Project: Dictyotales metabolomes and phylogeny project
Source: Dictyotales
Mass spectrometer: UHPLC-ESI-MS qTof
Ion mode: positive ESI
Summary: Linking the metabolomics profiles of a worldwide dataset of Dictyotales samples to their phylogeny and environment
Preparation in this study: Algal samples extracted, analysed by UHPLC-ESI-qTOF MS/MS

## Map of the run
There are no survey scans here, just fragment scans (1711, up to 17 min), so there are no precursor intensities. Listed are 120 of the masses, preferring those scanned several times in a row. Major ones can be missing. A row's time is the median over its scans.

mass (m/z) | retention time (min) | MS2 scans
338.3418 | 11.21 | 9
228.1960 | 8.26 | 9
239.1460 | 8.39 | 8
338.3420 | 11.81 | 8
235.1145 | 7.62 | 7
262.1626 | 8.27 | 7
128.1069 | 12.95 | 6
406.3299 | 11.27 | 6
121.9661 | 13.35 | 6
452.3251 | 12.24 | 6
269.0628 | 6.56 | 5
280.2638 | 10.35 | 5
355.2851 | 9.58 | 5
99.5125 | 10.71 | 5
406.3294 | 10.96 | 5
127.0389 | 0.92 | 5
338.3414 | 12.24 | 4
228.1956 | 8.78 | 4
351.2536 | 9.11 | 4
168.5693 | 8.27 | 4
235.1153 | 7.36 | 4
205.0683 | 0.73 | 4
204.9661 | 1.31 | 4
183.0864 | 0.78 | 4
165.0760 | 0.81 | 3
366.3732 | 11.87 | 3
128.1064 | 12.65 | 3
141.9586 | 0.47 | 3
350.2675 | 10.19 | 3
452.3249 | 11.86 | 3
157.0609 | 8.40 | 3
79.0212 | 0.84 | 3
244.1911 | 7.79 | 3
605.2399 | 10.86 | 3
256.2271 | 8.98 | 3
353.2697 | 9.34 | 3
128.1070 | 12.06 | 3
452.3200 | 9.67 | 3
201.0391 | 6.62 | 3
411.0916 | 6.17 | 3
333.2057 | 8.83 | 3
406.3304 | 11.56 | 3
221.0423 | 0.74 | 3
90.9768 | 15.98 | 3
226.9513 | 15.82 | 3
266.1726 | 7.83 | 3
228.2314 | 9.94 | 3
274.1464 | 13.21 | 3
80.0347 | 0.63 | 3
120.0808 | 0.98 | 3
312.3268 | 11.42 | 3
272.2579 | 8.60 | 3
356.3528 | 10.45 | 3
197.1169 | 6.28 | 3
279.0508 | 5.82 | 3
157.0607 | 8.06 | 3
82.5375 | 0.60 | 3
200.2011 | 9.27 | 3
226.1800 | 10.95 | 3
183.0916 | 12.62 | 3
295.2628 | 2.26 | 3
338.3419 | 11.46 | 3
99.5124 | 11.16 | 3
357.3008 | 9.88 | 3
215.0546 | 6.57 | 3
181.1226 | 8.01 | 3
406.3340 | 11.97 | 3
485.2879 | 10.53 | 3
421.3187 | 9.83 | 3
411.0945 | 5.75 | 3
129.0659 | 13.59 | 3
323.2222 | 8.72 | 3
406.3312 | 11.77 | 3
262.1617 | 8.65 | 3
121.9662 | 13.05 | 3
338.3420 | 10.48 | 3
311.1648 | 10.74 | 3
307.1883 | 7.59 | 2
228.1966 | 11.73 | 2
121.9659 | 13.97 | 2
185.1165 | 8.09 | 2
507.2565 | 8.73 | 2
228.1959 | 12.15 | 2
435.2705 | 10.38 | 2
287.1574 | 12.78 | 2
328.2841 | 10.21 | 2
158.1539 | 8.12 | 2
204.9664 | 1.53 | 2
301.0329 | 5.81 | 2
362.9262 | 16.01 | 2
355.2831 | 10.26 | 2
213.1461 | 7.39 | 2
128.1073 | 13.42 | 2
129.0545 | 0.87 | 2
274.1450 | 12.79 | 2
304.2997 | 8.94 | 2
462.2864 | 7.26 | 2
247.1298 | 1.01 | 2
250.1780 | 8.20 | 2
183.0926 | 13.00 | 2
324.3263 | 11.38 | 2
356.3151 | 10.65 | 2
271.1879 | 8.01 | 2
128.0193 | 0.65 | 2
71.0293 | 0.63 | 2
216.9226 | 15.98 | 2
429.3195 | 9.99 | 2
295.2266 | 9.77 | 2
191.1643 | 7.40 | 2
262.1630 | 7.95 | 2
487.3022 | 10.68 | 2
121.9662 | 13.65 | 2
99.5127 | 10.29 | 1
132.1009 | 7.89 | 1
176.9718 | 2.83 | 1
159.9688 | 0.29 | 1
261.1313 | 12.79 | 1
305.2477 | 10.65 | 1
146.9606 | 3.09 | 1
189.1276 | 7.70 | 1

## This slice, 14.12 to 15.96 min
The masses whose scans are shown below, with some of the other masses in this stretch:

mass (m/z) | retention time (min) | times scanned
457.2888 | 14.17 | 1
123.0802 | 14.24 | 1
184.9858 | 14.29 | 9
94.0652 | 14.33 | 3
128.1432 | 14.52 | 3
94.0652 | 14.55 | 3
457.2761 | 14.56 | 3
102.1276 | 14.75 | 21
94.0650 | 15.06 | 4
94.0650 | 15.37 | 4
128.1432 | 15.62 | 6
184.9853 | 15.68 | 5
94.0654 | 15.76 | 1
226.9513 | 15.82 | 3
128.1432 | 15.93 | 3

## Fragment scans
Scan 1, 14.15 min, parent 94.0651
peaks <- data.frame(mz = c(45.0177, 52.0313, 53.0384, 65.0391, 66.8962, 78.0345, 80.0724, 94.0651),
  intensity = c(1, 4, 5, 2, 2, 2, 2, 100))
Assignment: The ion is C6H8N+.
Candidates, with the chance of each: N-Methylpyridinium, C[n+]1ccccc1 as [M]+, p=31%; 2-Methylpyridine, Cc1ccccn1 as [M+H]+, p=19%; 4-Methylpyridine, Cc1ccncc1 as [M+H]+, p=6%; 3-Methylpyridine, Cc1cccnc1 as [M+H]+, p=5%; something else, p=39%
Peak formulas, by exact mass: 53.0384 C4H5+ loss of C2H3N; 65.0391 C5H5+ loss of CH3N; 78.0345 C5H4N+ loss of CH4; 94.0651 C6H8N+ (precursor)

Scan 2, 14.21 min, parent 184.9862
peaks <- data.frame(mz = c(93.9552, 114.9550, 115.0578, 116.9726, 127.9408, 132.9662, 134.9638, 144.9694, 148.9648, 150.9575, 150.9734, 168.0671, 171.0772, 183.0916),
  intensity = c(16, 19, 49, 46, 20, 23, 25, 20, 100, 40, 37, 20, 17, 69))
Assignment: Likely inorganic or metal-containing ion.

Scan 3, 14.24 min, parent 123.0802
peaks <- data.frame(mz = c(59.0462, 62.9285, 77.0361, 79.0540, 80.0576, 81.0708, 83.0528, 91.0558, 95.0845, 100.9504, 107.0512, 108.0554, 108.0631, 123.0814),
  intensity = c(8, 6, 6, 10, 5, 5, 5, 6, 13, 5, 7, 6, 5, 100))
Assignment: Mass differences fit CO to 95.0845, C2H2O to 81.0708. Low-mass fragments fit 108.0554 C5H6N3+, 81.0708 C6H9+, 79.0540 C6H7+.

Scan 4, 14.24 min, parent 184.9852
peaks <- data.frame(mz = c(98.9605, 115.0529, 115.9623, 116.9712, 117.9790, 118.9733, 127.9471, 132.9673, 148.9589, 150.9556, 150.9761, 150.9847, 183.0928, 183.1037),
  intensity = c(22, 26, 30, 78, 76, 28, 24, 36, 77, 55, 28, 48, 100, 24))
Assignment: Likely inorganic or metal-containing ion.

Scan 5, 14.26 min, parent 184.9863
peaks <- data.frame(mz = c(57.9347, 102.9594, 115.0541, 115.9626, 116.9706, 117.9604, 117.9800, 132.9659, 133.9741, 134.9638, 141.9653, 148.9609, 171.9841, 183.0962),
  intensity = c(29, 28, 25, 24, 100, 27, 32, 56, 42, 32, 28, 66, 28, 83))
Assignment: Likely inorganic or metal-containing ion.

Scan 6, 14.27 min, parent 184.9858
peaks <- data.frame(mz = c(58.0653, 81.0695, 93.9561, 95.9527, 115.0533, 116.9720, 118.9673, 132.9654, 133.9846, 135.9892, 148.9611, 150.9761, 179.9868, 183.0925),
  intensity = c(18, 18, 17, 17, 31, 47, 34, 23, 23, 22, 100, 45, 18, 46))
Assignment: Likely inorganic or metal-containing ion.

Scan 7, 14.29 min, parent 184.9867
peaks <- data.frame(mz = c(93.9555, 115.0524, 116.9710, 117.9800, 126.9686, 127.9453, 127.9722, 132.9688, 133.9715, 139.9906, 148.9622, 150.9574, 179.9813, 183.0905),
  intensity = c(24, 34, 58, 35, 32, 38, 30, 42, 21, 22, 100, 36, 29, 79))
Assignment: Likely inorganic or metal-containing ion.

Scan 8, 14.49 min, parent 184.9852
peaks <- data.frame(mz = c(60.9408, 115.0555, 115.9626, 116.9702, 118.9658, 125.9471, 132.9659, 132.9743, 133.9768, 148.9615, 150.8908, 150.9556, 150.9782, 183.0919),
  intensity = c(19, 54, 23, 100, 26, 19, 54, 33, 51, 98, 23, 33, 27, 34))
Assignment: Likely inorganic or metal-containing ion.

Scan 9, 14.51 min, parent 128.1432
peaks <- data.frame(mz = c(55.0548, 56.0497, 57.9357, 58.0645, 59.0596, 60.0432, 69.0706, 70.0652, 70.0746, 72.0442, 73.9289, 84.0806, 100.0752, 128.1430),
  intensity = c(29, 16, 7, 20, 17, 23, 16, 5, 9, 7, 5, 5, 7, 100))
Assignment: C8H18N+; most likely C8H17N as [M+H]+. No structure assigned.

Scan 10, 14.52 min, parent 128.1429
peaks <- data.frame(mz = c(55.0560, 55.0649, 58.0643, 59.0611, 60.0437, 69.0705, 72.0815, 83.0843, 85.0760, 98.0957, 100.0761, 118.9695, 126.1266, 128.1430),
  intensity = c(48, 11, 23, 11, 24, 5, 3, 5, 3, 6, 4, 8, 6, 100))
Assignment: The ion is C8H18N+. A better scan would help confirm this.

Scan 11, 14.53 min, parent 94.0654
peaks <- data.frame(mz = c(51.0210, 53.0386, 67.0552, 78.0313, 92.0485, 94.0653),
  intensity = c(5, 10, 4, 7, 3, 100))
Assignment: The ion is C6H8N+. A better scan would help confirm this.

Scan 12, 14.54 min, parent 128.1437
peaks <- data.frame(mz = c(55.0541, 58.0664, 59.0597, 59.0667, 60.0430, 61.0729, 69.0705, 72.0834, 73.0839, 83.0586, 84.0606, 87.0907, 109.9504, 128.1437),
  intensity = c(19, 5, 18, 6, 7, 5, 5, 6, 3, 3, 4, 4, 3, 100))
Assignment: Ion formula probably C8H18N+.

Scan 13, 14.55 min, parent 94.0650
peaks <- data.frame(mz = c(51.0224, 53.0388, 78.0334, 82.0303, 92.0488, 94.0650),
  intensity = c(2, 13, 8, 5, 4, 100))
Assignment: The ion is C6H8N+.
Peak formulas, by exact mass: 51.0224 C4H3+ loss of C2H5N; 53.0388 C4H5+ loss of C2H3N; 78.0334 C5H4N+ loss of CH4; 94.0650 C6H8N+ (precursor)

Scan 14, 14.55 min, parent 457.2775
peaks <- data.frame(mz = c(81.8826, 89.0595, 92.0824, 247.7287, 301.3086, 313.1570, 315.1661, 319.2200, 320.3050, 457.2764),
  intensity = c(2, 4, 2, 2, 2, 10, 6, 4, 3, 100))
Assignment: Ion formula probably C22H42NaO8+.

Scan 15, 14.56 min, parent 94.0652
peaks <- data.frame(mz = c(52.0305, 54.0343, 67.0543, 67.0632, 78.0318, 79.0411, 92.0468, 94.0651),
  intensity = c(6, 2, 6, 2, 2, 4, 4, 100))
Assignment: C6H8N+; most likely C6H7N as [M+H]+. No structure assigned.
Candidates, with the chance of each: 4-Methylpyridine, Cc1ccncc1 as [M+H]+, p=28%; 3-Methylpyridine, Cc1cccnc1 as [M+H]+, p=8%; N-Methylpyridinium, C[n+]1ccccc1 as [M]+, p=6%; 2-Methylpyridine, Cc1ccccn1 as [M+H]+, p=5%; something else, p=53%
Peak formulas, by exact mass: 54.0343 C3H4N+ loss of C3H4; 67.0543 C5H7+ loss of HCN; 79.0411 C5H5N+•; 94.0651 C6H8N+ (precursor)

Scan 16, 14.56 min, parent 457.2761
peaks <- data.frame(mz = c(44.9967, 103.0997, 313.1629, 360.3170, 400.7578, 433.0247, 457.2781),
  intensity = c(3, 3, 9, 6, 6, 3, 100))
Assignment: Ion formula probably C22H42NaO8+.

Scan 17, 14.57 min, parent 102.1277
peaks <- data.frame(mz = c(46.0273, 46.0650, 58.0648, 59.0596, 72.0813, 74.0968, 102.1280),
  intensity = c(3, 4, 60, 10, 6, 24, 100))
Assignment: [M+H]+ of C6H15N, probably Triethylamine, CCN(CC)CC. Likely class: Organonitrogen compounds.
Candidates for C6H15N [M+H]+, with the chance of each: Triethylamine, CCN(CC)CC, p=82%; something else, p=18%
Peak formulas, by exact mass: 46.0650 C2H8N+ loss of C4H8; 58.0648 C3H8N+ loss of C3H8; 72.0813 C4H10N+ loss of C2H6; 74.0968 C4H12N+ loss of C2H4; 102.1280 C6H16N+ (precursor)

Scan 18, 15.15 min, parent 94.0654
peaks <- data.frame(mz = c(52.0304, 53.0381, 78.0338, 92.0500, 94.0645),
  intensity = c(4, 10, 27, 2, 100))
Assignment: The ion is C6H8N+.
Peak formulas, by exact mass: 53.0381 C4H5+ loss of C2H3N; 78.0338 C5H4N+ loss of CH4; 94.0645 C6H8N+ (precursor)

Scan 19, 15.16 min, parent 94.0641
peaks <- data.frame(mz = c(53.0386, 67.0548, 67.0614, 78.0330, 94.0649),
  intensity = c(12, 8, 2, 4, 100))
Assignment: The ion is C6H8N+.
Peak formulas, by exact mass: 53.0386 C4H5+ loss of C2H3N; 67.0548 C5H7+ loss of HCN; 78.0330 C5H4N+ loss of CH4; 94.0649 C6H8N+ (precursor)

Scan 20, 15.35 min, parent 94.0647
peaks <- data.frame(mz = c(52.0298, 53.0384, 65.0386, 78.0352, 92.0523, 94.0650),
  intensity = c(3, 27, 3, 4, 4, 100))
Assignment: The ion is C6H8N+. Likely class: Pyridines and derivatives.
Peak formulas, by exact mass: 53.0384 C4H5+ loss of C2H3N; 65.0386 C5H5+ loss of CH3N; 94.0650 C6H8N+ (precursor)

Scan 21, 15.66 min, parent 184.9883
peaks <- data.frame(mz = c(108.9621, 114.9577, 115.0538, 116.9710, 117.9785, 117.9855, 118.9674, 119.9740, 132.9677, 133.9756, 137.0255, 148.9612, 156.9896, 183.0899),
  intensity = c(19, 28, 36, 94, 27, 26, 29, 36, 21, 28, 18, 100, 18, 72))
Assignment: Likely inorganic or metal-containing ion.

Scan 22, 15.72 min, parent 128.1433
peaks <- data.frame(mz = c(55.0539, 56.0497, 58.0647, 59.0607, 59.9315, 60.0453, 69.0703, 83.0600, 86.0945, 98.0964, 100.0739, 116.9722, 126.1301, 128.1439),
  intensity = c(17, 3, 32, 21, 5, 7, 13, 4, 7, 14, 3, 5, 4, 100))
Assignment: C8H18N+; most likely C8H17N as [M+H]+. No structure assigned.
Peak formulas, by exact mass: 55.0539 C4H7+ loss of C4H11N; 56.0497 C3H6N+ loss of C5H12; 58.0647 C3H8N+ loss of C5H10; 69.0703 C5H9+ loss of C3H9N; 98.0964 C6H12N+ loss of C2H6; 128.1439 C8H18N+ (precursor)

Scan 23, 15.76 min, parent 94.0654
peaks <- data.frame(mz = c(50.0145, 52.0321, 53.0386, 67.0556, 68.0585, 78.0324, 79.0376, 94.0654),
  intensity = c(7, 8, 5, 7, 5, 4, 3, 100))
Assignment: The ion is C6H8N+. A better scan would help confirm this.

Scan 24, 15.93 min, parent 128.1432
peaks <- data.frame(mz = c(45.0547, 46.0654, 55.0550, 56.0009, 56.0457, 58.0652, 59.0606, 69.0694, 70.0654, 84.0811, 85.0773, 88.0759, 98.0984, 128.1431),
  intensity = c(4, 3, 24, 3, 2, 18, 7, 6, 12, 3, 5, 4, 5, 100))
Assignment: C8H18N+; most likely C8H17N as [M+H]+. No structure assigned.
Peak formulas, by exact mass: 46.0654 C2H8N+ loss of C6H10; 55.0550 C4H7+ loss of C4H11N; 58.0652 C3H8N+ loss of C5H10; 69.0694 C5H9+ loss of C3H9N; 70.0654 C4H8N+ loss of C4H10; 84.0811 C5H10N+ loss of C3H8; 128.1431 C8H18N+ (precursor)

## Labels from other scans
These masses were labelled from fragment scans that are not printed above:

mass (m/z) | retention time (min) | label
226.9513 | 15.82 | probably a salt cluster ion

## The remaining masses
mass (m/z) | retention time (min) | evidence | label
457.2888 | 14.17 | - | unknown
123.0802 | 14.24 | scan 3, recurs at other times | unknown (perhaps background, or a peak's tail)
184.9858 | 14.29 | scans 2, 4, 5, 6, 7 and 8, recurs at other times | probably an inorganic or metal-containing ion (perhaps background, or a peak's tail)
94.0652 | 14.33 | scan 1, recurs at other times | C6H8N+ (perhaps background, or a peak's tail)
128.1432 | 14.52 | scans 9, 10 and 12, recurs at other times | probably C8H17N [M+H]+ (perhaps background, or a peak's tail)
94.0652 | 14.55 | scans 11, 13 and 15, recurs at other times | probably C6H7N [M+H]+ (perhaps background, or a peak's tail)
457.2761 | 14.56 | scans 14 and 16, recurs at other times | tentatively C22H42NaO8+ (perhaps background, or a peak's tail)
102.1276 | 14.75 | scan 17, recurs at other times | likely Triethylamine, C6H15N [M+H]+, usually a lab contaminant (perhaps background, or a peak's tail)
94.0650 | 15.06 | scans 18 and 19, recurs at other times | C6H8N+ (perhaps background, or a peak's tail)
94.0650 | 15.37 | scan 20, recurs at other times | C6H8N+ (perhaps background, or a peak's tail)
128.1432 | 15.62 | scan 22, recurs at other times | probably C8H17N [M+H]+ (perhaps background, or a peak's tail)
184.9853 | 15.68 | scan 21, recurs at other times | probably an inorganic or metal-containing ion (perhaps background, or a peak's tail)
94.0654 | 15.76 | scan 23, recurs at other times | probably C6H8N+ (perhaps background, or a peak's tail)
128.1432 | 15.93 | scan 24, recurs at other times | probably C8H17N [M+H]+ (perhaps background, or a peak's tail)